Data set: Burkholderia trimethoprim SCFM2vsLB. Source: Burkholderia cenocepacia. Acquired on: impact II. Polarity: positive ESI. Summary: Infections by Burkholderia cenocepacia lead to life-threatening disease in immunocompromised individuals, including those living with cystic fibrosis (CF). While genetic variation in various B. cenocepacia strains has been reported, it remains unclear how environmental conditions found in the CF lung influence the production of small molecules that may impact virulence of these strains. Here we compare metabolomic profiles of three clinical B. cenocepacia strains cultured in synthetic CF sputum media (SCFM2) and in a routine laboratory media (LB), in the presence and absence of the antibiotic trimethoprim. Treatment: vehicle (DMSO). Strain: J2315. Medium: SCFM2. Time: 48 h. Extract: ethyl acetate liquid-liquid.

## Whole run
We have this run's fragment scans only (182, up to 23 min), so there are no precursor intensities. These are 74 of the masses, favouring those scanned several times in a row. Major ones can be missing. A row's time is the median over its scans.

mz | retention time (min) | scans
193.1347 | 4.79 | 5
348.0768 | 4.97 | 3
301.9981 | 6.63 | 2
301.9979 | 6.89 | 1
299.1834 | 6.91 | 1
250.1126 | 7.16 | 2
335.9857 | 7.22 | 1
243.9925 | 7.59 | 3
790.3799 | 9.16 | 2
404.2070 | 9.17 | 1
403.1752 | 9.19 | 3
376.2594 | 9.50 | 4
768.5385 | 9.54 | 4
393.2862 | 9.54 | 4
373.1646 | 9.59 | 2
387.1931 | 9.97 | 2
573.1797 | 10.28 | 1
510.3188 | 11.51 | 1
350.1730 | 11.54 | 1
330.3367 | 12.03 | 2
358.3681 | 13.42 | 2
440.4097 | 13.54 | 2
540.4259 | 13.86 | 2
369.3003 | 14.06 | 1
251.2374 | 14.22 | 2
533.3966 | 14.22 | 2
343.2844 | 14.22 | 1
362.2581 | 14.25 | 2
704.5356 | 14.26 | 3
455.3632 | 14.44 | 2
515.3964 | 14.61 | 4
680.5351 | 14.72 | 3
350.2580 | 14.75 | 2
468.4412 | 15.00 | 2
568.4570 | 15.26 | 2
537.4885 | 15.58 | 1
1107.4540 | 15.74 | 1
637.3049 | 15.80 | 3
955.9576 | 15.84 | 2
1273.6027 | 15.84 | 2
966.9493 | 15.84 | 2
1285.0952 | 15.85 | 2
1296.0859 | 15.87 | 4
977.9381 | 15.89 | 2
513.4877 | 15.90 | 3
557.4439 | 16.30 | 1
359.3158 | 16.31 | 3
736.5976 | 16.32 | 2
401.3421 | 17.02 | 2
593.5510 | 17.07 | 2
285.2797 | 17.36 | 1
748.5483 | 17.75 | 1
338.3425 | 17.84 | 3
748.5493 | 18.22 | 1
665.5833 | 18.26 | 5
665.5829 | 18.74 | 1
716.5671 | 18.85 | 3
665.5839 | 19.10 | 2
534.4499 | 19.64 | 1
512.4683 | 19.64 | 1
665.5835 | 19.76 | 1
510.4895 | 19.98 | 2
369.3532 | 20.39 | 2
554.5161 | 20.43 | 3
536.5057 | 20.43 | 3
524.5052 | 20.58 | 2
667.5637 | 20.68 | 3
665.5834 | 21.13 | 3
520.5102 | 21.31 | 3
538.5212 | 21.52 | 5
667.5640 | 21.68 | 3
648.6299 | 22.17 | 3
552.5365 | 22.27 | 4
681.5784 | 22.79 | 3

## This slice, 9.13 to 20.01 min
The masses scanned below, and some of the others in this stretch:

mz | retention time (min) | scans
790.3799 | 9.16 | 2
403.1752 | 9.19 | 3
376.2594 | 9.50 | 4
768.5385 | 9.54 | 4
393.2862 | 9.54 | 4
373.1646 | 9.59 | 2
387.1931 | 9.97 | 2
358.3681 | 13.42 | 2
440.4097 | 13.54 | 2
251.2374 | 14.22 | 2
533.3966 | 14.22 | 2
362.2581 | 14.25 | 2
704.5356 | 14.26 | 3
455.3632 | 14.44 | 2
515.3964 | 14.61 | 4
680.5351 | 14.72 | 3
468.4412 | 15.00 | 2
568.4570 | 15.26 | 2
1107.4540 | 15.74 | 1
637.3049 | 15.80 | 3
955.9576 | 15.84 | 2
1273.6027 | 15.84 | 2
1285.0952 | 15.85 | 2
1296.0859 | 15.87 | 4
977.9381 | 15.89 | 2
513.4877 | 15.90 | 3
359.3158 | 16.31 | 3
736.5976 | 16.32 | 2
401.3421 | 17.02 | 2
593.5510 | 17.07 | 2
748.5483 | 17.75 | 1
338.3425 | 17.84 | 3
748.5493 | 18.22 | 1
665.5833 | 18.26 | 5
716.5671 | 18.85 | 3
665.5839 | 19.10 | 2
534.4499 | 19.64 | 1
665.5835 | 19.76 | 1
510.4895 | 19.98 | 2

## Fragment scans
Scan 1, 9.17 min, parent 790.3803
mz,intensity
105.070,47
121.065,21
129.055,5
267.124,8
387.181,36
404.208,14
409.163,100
C44H56NO12+; most likely C22H26O6 as [2M+NH4]+. No structure assigned. This ion alone may not settle the call. Estimated probability 0.77.
Assigned peaks:
  404.208 C22H30NO6+
  387.181 C22H27O6+
  267.124 C14H19O5+
  129.055 C6H9O3+
  121.065 C8H9O+
  105.070 C8H9+

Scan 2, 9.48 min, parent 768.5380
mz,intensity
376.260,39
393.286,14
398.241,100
Best ion formula, uncertain: C42H70N7O6+. This ion alone may not settle the call. Estimated probability 0.69.

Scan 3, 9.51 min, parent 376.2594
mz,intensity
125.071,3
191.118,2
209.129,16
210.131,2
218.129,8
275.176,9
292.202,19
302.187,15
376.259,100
Tentatively CC(C)(C)C(=O)Nc1cc(NC(=O)C(C)(C)C)cc(NC(=O)C(C)(C)C)c1 (C21H33N3O3, [M+H]+). Estimated probability 0.69.
Structure candidates for C21H33N3O3 [M+H]+, most likely first:
  CC(C)(C)C(=O)Nc1cc(NC(=O)C(C)(C)C)cc(NC(=O)C(C)(C)C)c1: 0.69
  not listed: 0.31
Assigned peaks:
  376.259 C21H34N3O3+ precursor
  302.187 C17H24N3O2+
  292.202 C16H26N3O2+
  275.176 C16H23N2O2+
  218.129 C12H16N3O+
  209.129 C11H17N2O2+
  191.118 C11H15N2O+
  125.071 C6H9N2O+

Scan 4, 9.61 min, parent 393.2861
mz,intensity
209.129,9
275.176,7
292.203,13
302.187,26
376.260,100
Comes out with scan 3, and together they fit one molecule, C21H33N3O3, as [M+H]+ there and [M+NH4]+ here. Tentatively CC(C)(C)C(=O)Nc1cc(NC(=O)C(C)(C)C)cc(NC(=O)C(C)(C)C)c1 (C21H33N3O3, [M+NH4]+). Estimated probability 0.65. Class: Benzene and substituted derivatives.
Structure candidates for C21H33N3O3 [M+NH4]+, most likely first:
  CC(C)(C)C(=O)Nc1cc(NC(=O)C(C)(C)C)cc(NC(=O)C(C)(C)C)c1: 0.65
  N-[3,5-bis(2-methylbutanoylamino)phenyl]-2-methylbutanamide, CCC(C)C(=O)Nc1cc(NC(=O)C(C)CC)cc(NC(=O)C(C)CC)c1: 0.05
  not listed: 0.30
Assigned peaks:
  376.260 C21H34N3O3+
  292.203 C16H26N3O2+
  275.176 C16H23N2O2+
  209.129 C11H17N2O2+

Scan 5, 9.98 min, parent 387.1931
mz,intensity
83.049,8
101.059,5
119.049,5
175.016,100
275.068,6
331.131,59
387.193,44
Best ion formula, uncertain: C21H27N2O5+. Estimated probability 0.75.
Assigned peaks:
  387.193 C21H27N2O5+ precursor
  331.131 C17H19N2O5+
  275.068 C13H11N2O5+
  119.049 C8H7O+
  101.059 C5H9O2+
  83.049 C5H7O+

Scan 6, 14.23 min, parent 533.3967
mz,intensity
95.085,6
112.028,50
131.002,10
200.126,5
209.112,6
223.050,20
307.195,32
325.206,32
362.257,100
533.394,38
Ranked ion formulas (unconfirmed): C28H57N2O5S+, score 0.14. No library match.

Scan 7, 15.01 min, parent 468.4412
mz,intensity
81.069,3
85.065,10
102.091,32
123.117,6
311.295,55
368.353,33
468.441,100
Likely CCCCCCCCCCCCCCCCCC(=O)OCCN1C(C)(C)CC(O)CC1(C)C or a close isomer (C29H57NO3, [M+H]+). Estimated probability 0.71.
Assigned peaks:
  468.441 C29H58NO3+ precursor
  368.353 C23H46NO2+
  311.295 C20H39O2+
  123.117 C9H15+
  102.091 C5H12NO+
  85.065 C5H9O+
  81.069 C6H9+

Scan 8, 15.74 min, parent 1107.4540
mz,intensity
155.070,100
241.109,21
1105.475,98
Tentatively plicamycin, COC(C(=O)C(O)C(C)O)C1Cc2cc3cc(OC4CC(OC5CC(O)C(O)C(C)O5)C(O)C(C)O4)c(C)c(O)c3c(O)c2C(=O)C1OC1CC(OC2CC(OC3CC(C)(O)C(O)C(C)O3)C(O)C(C)O2)C(O)C(C)O1 (C52H76O24, [M+Na]+). Estimated probability 0.58.
Structure candidates for C52H76O24 [M+Na]+, most likely first:
  plicamycin, COC(C(=O)C(O)C(C)O)C1Cc2cc3cc(OC4CC(OC5CC(O)C(O)C(C)O5)C(O)C(C)O4)c(C)c(O)c3c(O)c2C(=O)C1OC1CC(OC2CC(OC3CC(C)(O)C(O)C(C)O3)C(O)C(C)O2)C(O)C(C)O1: 0.58
  not listed: 0.42
Assigned peaks:
  241.109 C12H17O5+
  155.070 C8H11O3+

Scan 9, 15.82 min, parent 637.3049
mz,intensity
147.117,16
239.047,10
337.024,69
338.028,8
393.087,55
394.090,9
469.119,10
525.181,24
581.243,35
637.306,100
Best ion formula, uncertain: C33H51O8P2+. Estimated probability 0.58.
Assigned peaks:
  637.306 C33H51O8P2+ precursor
  581.243 C29H43O8P2+
  525.181 C25H35O8P2+
  469.119 C21H27O8P2+
  393.087 C15H23O8P2+
  147.117 C11H15+

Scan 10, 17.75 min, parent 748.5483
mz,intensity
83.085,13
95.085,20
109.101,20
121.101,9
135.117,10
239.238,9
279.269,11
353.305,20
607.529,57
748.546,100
Best ion formula, uncertain: C40H79NO9P+. Estimated probability 0.52.
Assigned peaks:
  748.546 C40H79NO9P+ precursor
  607.529 C38H71O5+
  353.305 C22H41O3+
  279.269 C19H35O+
  239.238 C16H31O+
  135.117 C10H15+
  121.101 C9H13+
  109.101 C8H13+
  95.085 C7H11+
  83.085 C6H11+

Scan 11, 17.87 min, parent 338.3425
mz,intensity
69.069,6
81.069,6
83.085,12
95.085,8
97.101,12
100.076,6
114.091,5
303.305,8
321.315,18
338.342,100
C22H44NO+; most likely C22H43NO as [M+H]+. No structure assigned. Estimated probability 0.95.
Assigned peaks:
  338.342 C22H44NO+ precursor
  321.315 C22H41O+
  303.305 C22H39+
  114.091 C6H12NO+
  100.076 C5H10NO+
  97.101 C7H13+
  95.085 C7H11+
  83.085 C6H11+
  81.069 C6H9+
  69.069 C5H9+

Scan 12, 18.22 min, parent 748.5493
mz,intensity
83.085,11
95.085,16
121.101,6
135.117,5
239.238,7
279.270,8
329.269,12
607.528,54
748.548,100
Best ion formula, uncertain: C40H79NO9P+. Estimated probability 0.52.
Assigned peaks:
  748.548 C40H79NO9P+ precursor
  607.528 C38H71O5+
  329.269 C19H37O4+
  279.270 C19H35O+
  239.238 C16H31O+
  135.117 C10H15+
  121.101 C9H13+
  95.085 C7H11+
  83.085 C6H11+

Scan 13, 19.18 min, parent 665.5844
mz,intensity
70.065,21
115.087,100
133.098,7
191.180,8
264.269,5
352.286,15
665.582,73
Tentatively CCCCCCCCCC=CCCCCCCCCCC(=O)OC(CCCCCC)CCCCCCC(=O)NC(CCCN)C(=O)O or a related isomer (C40H76N2O5, [M+H]+). Estimated probability 0.53.
Assigned peaks:
  665.582 C40H77N2O5+ precursor
  352.286 C21H38NO3+
  264.269 C18H34N+
  191.180 C14H23+
  133.098 C5H13N2O2+
  115.087 C5H11N2O+
  70.065 C4H8N+

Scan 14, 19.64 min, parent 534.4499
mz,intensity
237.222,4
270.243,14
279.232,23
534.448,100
Best ion formula, uncertain: C31H61NNaO4+. This ion alone may not settle the call. Estimated probability 0.89.
Assigned peaks:
  534.448 C31H61NNaO4+ precursor
  270.243 C16H32NO2+

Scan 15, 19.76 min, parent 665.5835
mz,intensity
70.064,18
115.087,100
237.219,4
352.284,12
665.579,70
C40H77N2O5+; most likely C40H76N2O5 as [M+H]+. No structure assigned. Estimated probability 0.80.
Structure candidates for C40H76N2O5 [M+H]+, most likely first:
  CCCCCCCCCC=CCCCCCCCC(=O)OC(CCCCCCCC)CCCCCCC(=O)NC(CCCN)C(=O)O: 0.11
  CCCCCCCCCCCCCC(CC(=O)NC(CCCN)C(=O)O)OC(=O)CCCCCCCCCC1CC1CCCCCC: 0.10
  CCCCCCC=CCCCCCCCC(=O)OC(CCCCCCCCCC)CCCCCCCC(=O)NC(CCCN)C(=O)O: 0.08
  CCCCCCCCC=CCCCC(CCCCCCCC(=O)NC(CCCN)C(=O)O)OC(=O)CCCCCCCCCCCC: 0.03
  not listed: 0.68
Assigned peaks:
  665.579 C40H77N2O5+ precursor
  352.284 C21H38NO3+
  237.219 C16H29O+
  115.087 C5H11N2O+
  70.064 C4H8N+

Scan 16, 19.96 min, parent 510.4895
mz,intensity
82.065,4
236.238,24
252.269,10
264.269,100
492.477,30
Tentatively the lipid Cer 32:1;O2 (C32H63NO3, [M+H]+). Estimated probability 0.56.
Assigned peaks:
  492.477 C32H62NO2+
  264.269 C18H34N+
  252.269 C17H34N+
  236.238 C16H30N+
  82.065 C5H8N+

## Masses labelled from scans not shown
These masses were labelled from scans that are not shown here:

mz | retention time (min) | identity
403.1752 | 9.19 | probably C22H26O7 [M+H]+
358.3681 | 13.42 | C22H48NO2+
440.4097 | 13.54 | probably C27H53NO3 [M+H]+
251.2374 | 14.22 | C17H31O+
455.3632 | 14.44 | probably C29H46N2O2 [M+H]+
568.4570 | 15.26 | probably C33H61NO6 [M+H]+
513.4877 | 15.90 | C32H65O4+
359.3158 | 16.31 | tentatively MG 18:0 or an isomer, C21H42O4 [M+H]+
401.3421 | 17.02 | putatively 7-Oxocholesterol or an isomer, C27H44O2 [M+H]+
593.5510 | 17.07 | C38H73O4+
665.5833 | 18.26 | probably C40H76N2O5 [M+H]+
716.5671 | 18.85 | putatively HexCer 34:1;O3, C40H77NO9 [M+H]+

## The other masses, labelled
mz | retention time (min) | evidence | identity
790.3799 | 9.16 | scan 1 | probably C22H26O6 [2M+NH4]+
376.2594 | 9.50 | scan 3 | tentatively CC(C)(C)C(=O)Nc1cc(NC(=O)C(C)(C)C)cc(NC(=O)C(C)(C)C)c1, C21H33N3O3 [M+H]+, usually a lab contaminant
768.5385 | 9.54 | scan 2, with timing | probably [2M+NH4]+ of the molecule that gives 376.2594 (C21H33N3O3), usually a lab contaminant
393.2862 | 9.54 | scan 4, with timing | probably [M+NH4]+ of the molecule that gives 376.2594 (C21H33N3O3), usually a lab contaminant
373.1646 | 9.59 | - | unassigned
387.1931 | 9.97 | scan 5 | tentatively C21H27N2O5+
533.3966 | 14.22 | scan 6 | unassigned
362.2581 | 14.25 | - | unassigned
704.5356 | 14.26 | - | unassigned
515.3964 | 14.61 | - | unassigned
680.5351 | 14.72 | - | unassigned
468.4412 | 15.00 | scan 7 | likely CCCCCCCCCCCCCCCCCC(=O)OCCN1C(C)(C)CC(O)CC1(C)C or an isomer, C29H57NO3 [M+H]+, usually a lab contaminant
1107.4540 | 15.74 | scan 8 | tentatively plicamycin, C52H76O24 [M+Na]+
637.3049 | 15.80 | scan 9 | tentatively C33H51O8P2+
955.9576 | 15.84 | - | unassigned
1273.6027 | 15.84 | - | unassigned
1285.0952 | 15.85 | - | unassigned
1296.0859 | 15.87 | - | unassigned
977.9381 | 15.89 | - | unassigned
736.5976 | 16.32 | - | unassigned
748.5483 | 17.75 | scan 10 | tentatively C40H79NO9P+
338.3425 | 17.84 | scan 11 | probably C22H43NO [M+H]+
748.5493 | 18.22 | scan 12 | tentatively C40H79NO9P+
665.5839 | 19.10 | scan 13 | tentatively CCCCCCCCCC=CCCCCCCCCCC(=O)OC(CCCCCC)CCCCCCC(=O)NC(CCCN)C(=O)O or an isomer, C40H76N2O5 [M+H]+
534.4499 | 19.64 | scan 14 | tentatively C31H61NNaO4+
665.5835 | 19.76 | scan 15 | probably C40H76N2O5 [M+H]+
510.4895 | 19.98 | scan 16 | tentatively Cer 32:1;O2, C32H63NO3 [M+H]+

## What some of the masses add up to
- At 9.50 min, 3 masses probably come from one molecule, tentatively CC(C)(C)C(=O)Nc1cc(NC(=O)C(C)(C)C)cc(NC(=O)C(C)(C)C)c1 (C21H33N3O3), usually a lab contaminant: 376.2594 [M+H]+, 393.2862 [M+NH4]+ and 768.5385 [2M+NH4]+.